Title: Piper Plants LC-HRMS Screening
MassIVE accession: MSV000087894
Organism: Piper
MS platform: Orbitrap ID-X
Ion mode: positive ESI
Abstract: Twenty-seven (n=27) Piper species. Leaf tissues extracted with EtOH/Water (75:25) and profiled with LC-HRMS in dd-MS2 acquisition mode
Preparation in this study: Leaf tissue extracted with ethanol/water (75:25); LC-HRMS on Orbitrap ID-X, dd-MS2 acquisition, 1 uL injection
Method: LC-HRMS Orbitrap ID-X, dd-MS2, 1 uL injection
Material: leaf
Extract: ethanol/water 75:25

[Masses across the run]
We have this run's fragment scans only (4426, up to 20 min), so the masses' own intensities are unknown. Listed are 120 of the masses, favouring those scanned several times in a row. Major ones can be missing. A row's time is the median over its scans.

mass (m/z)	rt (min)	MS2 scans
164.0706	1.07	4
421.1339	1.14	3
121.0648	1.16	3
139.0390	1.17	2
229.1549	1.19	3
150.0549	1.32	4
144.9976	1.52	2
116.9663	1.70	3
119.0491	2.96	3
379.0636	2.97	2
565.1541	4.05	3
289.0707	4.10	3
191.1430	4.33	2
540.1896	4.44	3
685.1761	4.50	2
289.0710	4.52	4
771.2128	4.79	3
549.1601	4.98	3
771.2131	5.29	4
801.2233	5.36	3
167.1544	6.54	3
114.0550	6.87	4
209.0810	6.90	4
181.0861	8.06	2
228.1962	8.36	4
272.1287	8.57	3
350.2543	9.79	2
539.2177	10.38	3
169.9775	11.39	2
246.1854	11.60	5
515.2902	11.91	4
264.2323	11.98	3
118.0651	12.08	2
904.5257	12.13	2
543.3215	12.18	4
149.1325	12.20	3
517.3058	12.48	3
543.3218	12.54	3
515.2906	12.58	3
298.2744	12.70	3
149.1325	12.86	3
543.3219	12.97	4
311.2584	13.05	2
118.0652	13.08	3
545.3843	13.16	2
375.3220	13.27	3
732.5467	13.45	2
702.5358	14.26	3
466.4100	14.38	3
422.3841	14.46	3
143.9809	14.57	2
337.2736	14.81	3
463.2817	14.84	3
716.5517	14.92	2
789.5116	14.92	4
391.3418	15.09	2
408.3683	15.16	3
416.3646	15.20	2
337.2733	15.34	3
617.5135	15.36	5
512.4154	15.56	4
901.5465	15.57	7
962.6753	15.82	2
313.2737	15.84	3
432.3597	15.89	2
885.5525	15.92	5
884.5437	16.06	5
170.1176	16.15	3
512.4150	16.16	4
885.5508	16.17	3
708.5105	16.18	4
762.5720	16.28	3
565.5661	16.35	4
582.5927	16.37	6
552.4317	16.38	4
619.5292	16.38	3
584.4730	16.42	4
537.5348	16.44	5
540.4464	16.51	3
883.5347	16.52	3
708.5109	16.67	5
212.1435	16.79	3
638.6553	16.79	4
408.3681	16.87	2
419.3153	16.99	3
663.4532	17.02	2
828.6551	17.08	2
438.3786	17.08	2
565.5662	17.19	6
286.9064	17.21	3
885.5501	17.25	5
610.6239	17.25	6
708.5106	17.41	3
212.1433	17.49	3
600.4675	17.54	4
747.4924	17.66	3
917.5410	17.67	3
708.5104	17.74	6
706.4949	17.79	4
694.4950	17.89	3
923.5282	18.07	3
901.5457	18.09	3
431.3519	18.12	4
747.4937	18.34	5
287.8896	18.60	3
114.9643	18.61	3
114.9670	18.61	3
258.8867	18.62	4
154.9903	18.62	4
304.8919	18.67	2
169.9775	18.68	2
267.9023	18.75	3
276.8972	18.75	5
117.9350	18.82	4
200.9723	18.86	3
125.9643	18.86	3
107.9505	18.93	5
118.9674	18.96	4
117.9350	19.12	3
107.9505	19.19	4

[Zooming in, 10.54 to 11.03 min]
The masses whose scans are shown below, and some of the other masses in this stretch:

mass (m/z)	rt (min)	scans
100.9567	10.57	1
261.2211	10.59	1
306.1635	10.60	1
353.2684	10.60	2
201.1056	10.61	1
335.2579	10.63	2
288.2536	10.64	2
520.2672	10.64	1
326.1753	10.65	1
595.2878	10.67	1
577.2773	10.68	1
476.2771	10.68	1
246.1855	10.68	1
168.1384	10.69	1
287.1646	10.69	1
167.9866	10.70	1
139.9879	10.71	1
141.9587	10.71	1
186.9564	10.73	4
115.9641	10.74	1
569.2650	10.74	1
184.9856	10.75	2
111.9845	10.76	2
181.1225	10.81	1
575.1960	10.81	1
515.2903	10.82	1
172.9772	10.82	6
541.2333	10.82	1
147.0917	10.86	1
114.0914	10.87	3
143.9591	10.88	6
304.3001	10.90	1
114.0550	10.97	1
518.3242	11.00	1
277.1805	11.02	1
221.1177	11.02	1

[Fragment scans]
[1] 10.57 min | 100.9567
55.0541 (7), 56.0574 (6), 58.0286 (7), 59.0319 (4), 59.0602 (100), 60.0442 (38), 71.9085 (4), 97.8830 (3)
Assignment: No confident formula. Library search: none.

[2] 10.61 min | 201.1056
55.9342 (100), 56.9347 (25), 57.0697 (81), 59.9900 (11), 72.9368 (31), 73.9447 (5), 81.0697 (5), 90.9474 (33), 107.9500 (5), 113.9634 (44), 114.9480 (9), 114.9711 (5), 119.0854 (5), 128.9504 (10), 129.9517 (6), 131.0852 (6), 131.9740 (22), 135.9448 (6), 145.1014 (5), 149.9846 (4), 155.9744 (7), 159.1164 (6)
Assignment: By mass alone: 81.0697 C6H9+, 57.0697 C4H9+. No confident formula. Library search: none.

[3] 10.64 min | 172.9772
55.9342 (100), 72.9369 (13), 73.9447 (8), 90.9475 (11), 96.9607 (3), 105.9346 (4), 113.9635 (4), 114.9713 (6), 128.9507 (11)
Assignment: Likely inorganic or metal-containing ion.

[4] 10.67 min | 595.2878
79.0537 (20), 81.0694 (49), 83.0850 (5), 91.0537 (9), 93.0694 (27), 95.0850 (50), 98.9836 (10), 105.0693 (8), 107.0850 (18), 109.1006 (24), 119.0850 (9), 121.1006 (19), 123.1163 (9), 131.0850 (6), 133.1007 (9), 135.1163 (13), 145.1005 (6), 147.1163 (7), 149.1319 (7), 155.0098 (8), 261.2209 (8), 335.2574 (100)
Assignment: Probably LPI 18:3, C27H47O12P, as [M+H]+.
Peak formulas, by exact mass:
  79.0537: C6H7+
  81.0694: C6H9+
  83.0850: C6H11+
  91.0537: C7H7+
  93.0694: C7H9+
  95.0850: C7H11+
  98.9836: H4O4P+
  105.0693: C8H9+
  107.0850: C8H11+
  109.1006: C8H13+
  119.0850: C9H11+
  121.1006: C9H13+
  123.1163: C9H15+
  131.0850: C10H11+
  133.1007: C10H13+
  135.1163: C10H15+
  145.1005: C11H13+
  147.1163: C11H15+
  149.1319: C11H17+
  155.0098: C3H8O5P+
  261.2209: C18H29O+
  335.2574: C21H35O3+

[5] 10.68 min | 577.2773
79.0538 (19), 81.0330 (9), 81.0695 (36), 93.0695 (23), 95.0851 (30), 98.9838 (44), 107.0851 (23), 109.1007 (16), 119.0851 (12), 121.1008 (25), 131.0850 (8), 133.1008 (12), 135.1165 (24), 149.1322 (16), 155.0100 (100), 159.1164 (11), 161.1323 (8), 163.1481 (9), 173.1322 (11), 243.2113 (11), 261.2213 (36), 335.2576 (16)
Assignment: Comes out with scan 4, and the two masses fit one molecule, C27H47O12P, as [M+H]+ there and [M+H-H2O]+ here. That would make the ion C27H46O11P+.
Peak formulas, by exact mass:
  79.0538: C6H7+
  81.0330: C5H5O+
  81.0695: C6H9+
  93.0695: C7H9+
  95.0851: C7H11+
  98.9838: H4O4P+
  107.0851: C8H11+
  109.1007: C8H13+
  119.0851: C9H11+
  121.1008: C9H13+
  131.0850: C10H11+
  133.1008: C10H13+
  135.1165: C10H15+
  149.1322: C11H17+
  155.0100: C3H8O5P+
  159.1164: C12H15+
  161.1323: C12H17+
  163.1481: C12H19+
  173.1322: C13H17+
  261.2213: C18H29O+
  335.2576: C21H35O3+

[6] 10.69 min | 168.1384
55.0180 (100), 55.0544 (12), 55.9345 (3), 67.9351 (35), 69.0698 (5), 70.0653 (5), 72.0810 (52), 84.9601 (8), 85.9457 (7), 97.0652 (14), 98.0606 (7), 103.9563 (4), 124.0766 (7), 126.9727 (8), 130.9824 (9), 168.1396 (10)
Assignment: C10H18NO+; most likely C10H17NO as [M+H]+. No structure assigned.
Structure candidates for C10H17NO [M+H]+, most likely first:
  1-pyrrolidin-1-ylhex-2-en-1-one, CCCC=CC(=O)N1CCCC1 (in silico), p=0.14
  something else, p=0.86
Peak formulas, by exact mass:
  55.0180: C3H3O+
  55.0544: C4H7+
  69.0698: C5H9+ (loss of C5H9NO)
  70.0653: C4H8N+ (loss of C6H10O)
  72.0810: C4H10N+ (loss of C6H8O)
  97.0652: C6H9O+ (loss of C4H9N)
  98.0606: C5H8NO+ (loss of C5H10)
  168.1396: precursor

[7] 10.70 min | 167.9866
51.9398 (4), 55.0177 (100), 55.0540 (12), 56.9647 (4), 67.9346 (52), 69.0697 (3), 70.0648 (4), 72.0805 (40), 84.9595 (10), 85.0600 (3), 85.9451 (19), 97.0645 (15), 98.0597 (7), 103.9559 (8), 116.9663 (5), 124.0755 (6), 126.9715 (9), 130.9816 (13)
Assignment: No confident formula. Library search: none.

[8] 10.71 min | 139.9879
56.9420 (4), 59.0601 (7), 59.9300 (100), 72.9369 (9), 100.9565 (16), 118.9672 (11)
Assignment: Likely inorganic or metal-containing ion.

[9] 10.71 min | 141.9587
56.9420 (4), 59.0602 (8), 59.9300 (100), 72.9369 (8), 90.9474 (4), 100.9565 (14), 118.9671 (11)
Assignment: Likely inorganic or metal-containing ion.

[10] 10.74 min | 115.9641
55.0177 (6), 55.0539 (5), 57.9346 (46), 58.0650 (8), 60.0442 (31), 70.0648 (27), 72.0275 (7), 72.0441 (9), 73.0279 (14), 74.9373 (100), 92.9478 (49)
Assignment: Likely nickel adduct ion: NiC2H4NO+.

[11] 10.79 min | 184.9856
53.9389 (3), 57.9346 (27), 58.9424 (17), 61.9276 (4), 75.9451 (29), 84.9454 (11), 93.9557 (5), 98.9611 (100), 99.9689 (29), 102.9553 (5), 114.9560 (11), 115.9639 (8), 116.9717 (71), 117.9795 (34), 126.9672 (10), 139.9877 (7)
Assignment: Likely inorganic or metal-containing ion.

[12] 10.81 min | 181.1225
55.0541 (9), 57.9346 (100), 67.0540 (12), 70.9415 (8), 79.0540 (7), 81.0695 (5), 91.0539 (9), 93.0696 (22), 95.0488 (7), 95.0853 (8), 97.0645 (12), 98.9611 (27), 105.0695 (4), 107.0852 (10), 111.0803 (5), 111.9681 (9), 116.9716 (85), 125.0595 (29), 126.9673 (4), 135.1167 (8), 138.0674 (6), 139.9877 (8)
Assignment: The ion is C11H17O2+. A better scan would help confirm this. Much of the strong signal is not assigned to this ion.

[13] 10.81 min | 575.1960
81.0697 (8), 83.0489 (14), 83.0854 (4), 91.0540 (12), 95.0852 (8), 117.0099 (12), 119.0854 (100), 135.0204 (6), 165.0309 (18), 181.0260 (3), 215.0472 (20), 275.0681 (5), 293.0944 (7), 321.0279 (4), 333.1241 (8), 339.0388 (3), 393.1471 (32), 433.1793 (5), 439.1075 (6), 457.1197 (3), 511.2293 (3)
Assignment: By mass alone: 119.0854 C9H11+, 95.0852 C7H11+, 91.0540 C7H7+, 83.0489 C5H7O+, 81.0697 C6H9+. No confident formula. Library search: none.

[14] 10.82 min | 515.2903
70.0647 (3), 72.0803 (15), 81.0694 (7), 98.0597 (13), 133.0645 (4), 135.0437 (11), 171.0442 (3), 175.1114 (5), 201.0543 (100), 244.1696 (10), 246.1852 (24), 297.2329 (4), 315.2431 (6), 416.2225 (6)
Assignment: Ranked ion formulas (unconfirmed): C32H39N2O4+ 0.57. If right, neutral C32H38N2O4, [M+H]+. Under C32H39N2O4+: fragment formulas: 416.2225 C27H30NO3+, 315.2431 C20H31N2O+, 246.1852 C16H24NO+, 244.1696 C16H22NO+, 201.0543 C12H9O3+, 175.1114 C12H15O+, 135.0437 C8H7O2+, 98.0597 C5H8NO+, 81.0694 C6H9+, 72.0803 C4H10N+. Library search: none.

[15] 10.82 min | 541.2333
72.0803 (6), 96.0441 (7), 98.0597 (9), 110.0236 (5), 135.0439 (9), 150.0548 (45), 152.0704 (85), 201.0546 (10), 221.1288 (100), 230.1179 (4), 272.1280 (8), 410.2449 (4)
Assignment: Ranked ion formulas (unconfirmed): C32H33N2O6+ 0.59. If right, neutral C32H32N2O6, [M+H]+. Under C32H33N2O6+: assigned product ions: 272.1280 C16H18NO3+, 221.1288 C12H17N2O2+, 201.0546 C12H9O3+, 152.0704 C8H10NO2+, 150.0548 C8H8NO2+, 135.0439 C8H7O2+, 110.0236 C5H4NO2+, 98.0597 C5H8NO+, 96.0441 C5H6NO+, 72.0803 C4H10N+. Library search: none.

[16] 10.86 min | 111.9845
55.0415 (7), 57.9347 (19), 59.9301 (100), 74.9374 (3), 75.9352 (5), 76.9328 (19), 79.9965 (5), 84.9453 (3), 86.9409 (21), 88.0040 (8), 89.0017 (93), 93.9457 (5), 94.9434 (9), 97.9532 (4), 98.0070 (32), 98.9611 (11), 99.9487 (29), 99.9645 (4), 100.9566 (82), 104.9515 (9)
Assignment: Likely inorganic or metal-containing ion.

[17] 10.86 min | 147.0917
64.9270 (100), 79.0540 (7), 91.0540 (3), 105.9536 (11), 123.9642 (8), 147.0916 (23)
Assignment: Tentative composition C9H11N2+. This spectrum alone may not be enough to confirm it. Much of the strong signal is not assigned to this ion.

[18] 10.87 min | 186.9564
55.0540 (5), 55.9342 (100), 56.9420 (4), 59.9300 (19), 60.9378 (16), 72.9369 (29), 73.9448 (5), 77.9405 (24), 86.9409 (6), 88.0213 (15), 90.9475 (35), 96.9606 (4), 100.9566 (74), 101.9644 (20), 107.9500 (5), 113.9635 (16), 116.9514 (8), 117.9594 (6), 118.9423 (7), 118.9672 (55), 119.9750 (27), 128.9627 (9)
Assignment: Likely inorganic or metal-containing ion.

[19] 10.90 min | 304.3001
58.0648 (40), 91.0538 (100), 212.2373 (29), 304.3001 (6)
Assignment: Likely Benzododecinium, CCCCCCCCCCCC[N+](C)(C)Cc1ccccc1 or a close isomer (C21H38N, [M]+). Likely class: Benzene and substituted derivatives.
Peak formulas, by exact mass:
  58.0648: C3H8N+
  91.0538: C7H7+
  212.2373: C14H30N+ (loss of C7H8)
  304.3001: precursor

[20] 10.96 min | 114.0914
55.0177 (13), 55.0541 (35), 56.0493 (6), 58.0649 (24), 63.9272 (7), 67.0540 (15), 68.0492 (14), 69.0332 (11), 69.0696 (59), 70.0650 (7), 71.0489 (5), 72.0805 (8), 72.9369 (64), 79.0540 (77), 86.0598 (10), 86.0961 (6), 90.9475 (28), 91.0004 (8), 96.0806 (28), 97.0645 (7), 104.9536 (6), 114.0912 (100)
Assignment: C6H12NO+; most likely C6H11NO as [M+H]+. No structure assigned.
Structure candidates, most likely first:
  Caprolactam, OC1=NCCCCC1 as [M+H]+, p=0.12
  Aminocaproic acid, NCCCCCC(=O)O as [M+H-H2O]+, p=0.04
  Leucine, CC(C)CC(N)C(=O)O as [M+H-H2O]+, p=0.04
  3-iminohexan-2-one, CCCC(=N)C(C)=O as [M+H]+, p=0.03
  something else, p=0.77
Peak formulas, by exact mass:
  55.0177: C3H3O+ (loss of C3H9N)
  55.0541: C4H7+ (loss of C2H5NO)
  56.0493: C3H6N+ (loss of C3H6O)
  58.0649: C3H8N+ (loss of C3H4O)
  67.0540: C5H7+ (loss of CH5NO)
  68.0492: C4H6N+ (loss of C2H6O)
  69.0332: C4H5O+ (loss of C2H7N)
  69.0696: C5H9+ (loss of CH3NO)
  70.0650: C4H8N+ (loss of C2H4O)
  71.0489: C4H7O+ (loss of C2H5N)
  72.0805: C4H10N+ (loss of C2H2O)
  79.0540: C6H7+ (loss of H2O + NH3)
  86.0598: C4H8NO+ (loss of C2H4)
  86.0961: C5H12N+ (loss of CO)
  96.0806: C6H10N+ (loss of H2O)
  97.0645: C6H9O+ (loss of NH3)
  114.0912: precursor

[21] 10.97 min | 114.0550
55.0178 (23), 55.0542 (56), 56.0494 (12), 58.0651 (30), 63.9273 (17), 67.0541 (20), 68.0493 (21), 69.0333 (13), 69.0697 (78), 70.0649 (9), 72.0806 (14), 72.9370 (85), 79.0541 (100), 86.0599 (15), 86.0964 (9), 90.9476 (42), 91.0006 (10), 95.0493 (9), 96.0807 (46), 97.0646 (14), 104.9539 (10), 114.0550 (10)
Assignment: Tentative composition C5H8NO2+. Much of the strong signal is not assigned to this ion.

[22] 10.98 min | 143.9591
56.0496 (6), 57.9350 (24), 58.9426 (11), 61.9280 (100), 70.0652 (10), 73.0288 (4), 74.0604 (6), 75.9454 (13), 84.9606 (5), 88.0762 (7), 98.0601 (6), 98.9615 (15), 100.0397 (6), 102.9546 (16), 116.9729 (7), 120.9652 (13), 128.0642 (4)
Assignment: Likely inorganic or metal-containing ion.

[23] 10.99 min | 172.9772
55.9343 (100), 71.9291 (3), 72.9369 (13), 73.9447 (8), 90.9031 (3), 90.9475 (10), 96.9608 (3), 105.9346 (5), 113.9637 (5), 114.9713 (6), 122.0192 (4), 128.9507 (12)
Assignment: Likely inorganic or metal-containing ion.

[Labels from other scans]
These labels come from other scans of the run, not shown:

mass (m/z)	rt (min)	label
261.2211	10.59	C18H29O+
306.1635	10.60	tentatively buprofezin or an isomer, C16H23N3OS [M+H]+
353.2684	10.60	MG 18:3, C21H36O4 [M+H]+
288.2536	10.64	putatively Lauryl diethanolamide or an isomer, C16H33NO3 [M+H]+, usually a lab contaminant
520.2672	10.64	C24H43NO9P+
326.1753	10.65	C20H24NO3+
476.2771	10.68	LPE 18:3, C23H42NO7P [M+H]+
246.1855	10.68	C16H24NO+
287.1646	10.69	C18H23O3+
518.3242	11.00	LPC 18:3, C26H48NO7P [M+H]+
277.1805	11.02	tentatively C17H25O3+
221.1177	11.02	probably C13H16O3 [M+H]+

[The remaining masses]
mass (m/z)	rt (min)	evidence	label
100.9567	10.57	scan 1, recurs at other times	no label (perhaps background, or a peak's tail)
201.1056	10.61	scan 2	no label
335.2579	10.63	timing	probably [M+H-H2O]+ of the molecule that gives 353.2684 (MG 18:3)
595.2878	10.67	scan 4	likely LPI 18:3, C27H47O12P [M+H]+
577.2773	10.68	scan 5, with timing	probably [M+H-H2O]+ of the molecule that gives 595.2878 (likely LPI 18:3)
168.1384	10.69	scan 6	probably C10H17NO [M+H]+
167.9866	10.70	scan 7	no label
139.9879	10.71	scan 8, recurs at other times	probably an inorganic or metal-containing ion (perhaps background, or a peak's tail)
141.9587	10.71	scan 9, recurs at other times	probably an inorganic or metal-containing ion (perhaps background, or a peak's tail)
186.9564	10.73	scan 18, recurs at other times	probably an inorganic or metal-containing ion (perhaps background, or a peak's tail)
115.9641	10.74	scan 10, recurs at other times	probably a nickel adduct ion (perhaps background, or a peak's tail)
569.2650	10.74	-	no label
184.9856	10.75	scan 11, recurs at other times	probably an inorganic or metal-containing ion (perhaps background, or a peak's tail)
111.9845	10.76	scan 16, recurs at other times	probably an inorganic or metal-containing ion (perhaps background, or a peak's tail)
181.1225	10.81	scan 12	probably C11H17O2+ (the spectrum may be mixed)
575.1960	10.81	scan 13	no label
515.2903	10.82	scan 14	no label
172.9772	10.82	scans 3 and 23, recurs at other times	probably an inorganic or metal-containing ion (perhaps background, or a peak's tail)
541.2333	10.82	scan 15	no label
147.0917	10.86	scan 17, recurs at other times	tentatively C9H11N2+ (the spectrum may be mixed) (perhaps background, or a peak's tail)
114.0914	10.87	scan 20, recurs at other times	probably C6H11NO [M+H]+ (perhaps background, or a peak's tail)
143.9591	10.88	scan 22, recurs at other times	probably an inorganic or metal-containing ion (perhaps background, or a peak's tail)
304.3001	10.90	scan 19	likely Benzododecinium or an isomer, C21H38N [M]+, usually a lab contaminant
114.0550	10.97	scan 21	tentatively C5H8NO2+ (the spectrum may be mixed)

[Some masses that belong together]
- At 10.60 min, 2 masses probably come from one molecule, MG 18:3 (C21H36O4): 353.2684 [M+H]+ and 335.2579 [M+H-H2O]+.
- At 10.67 min, 2 masses probably come from one molecule, likely LPI 18:3 (C27H47O12P): 595.2878 [M+H]+ and 577.2773 [M+H-H2O]+.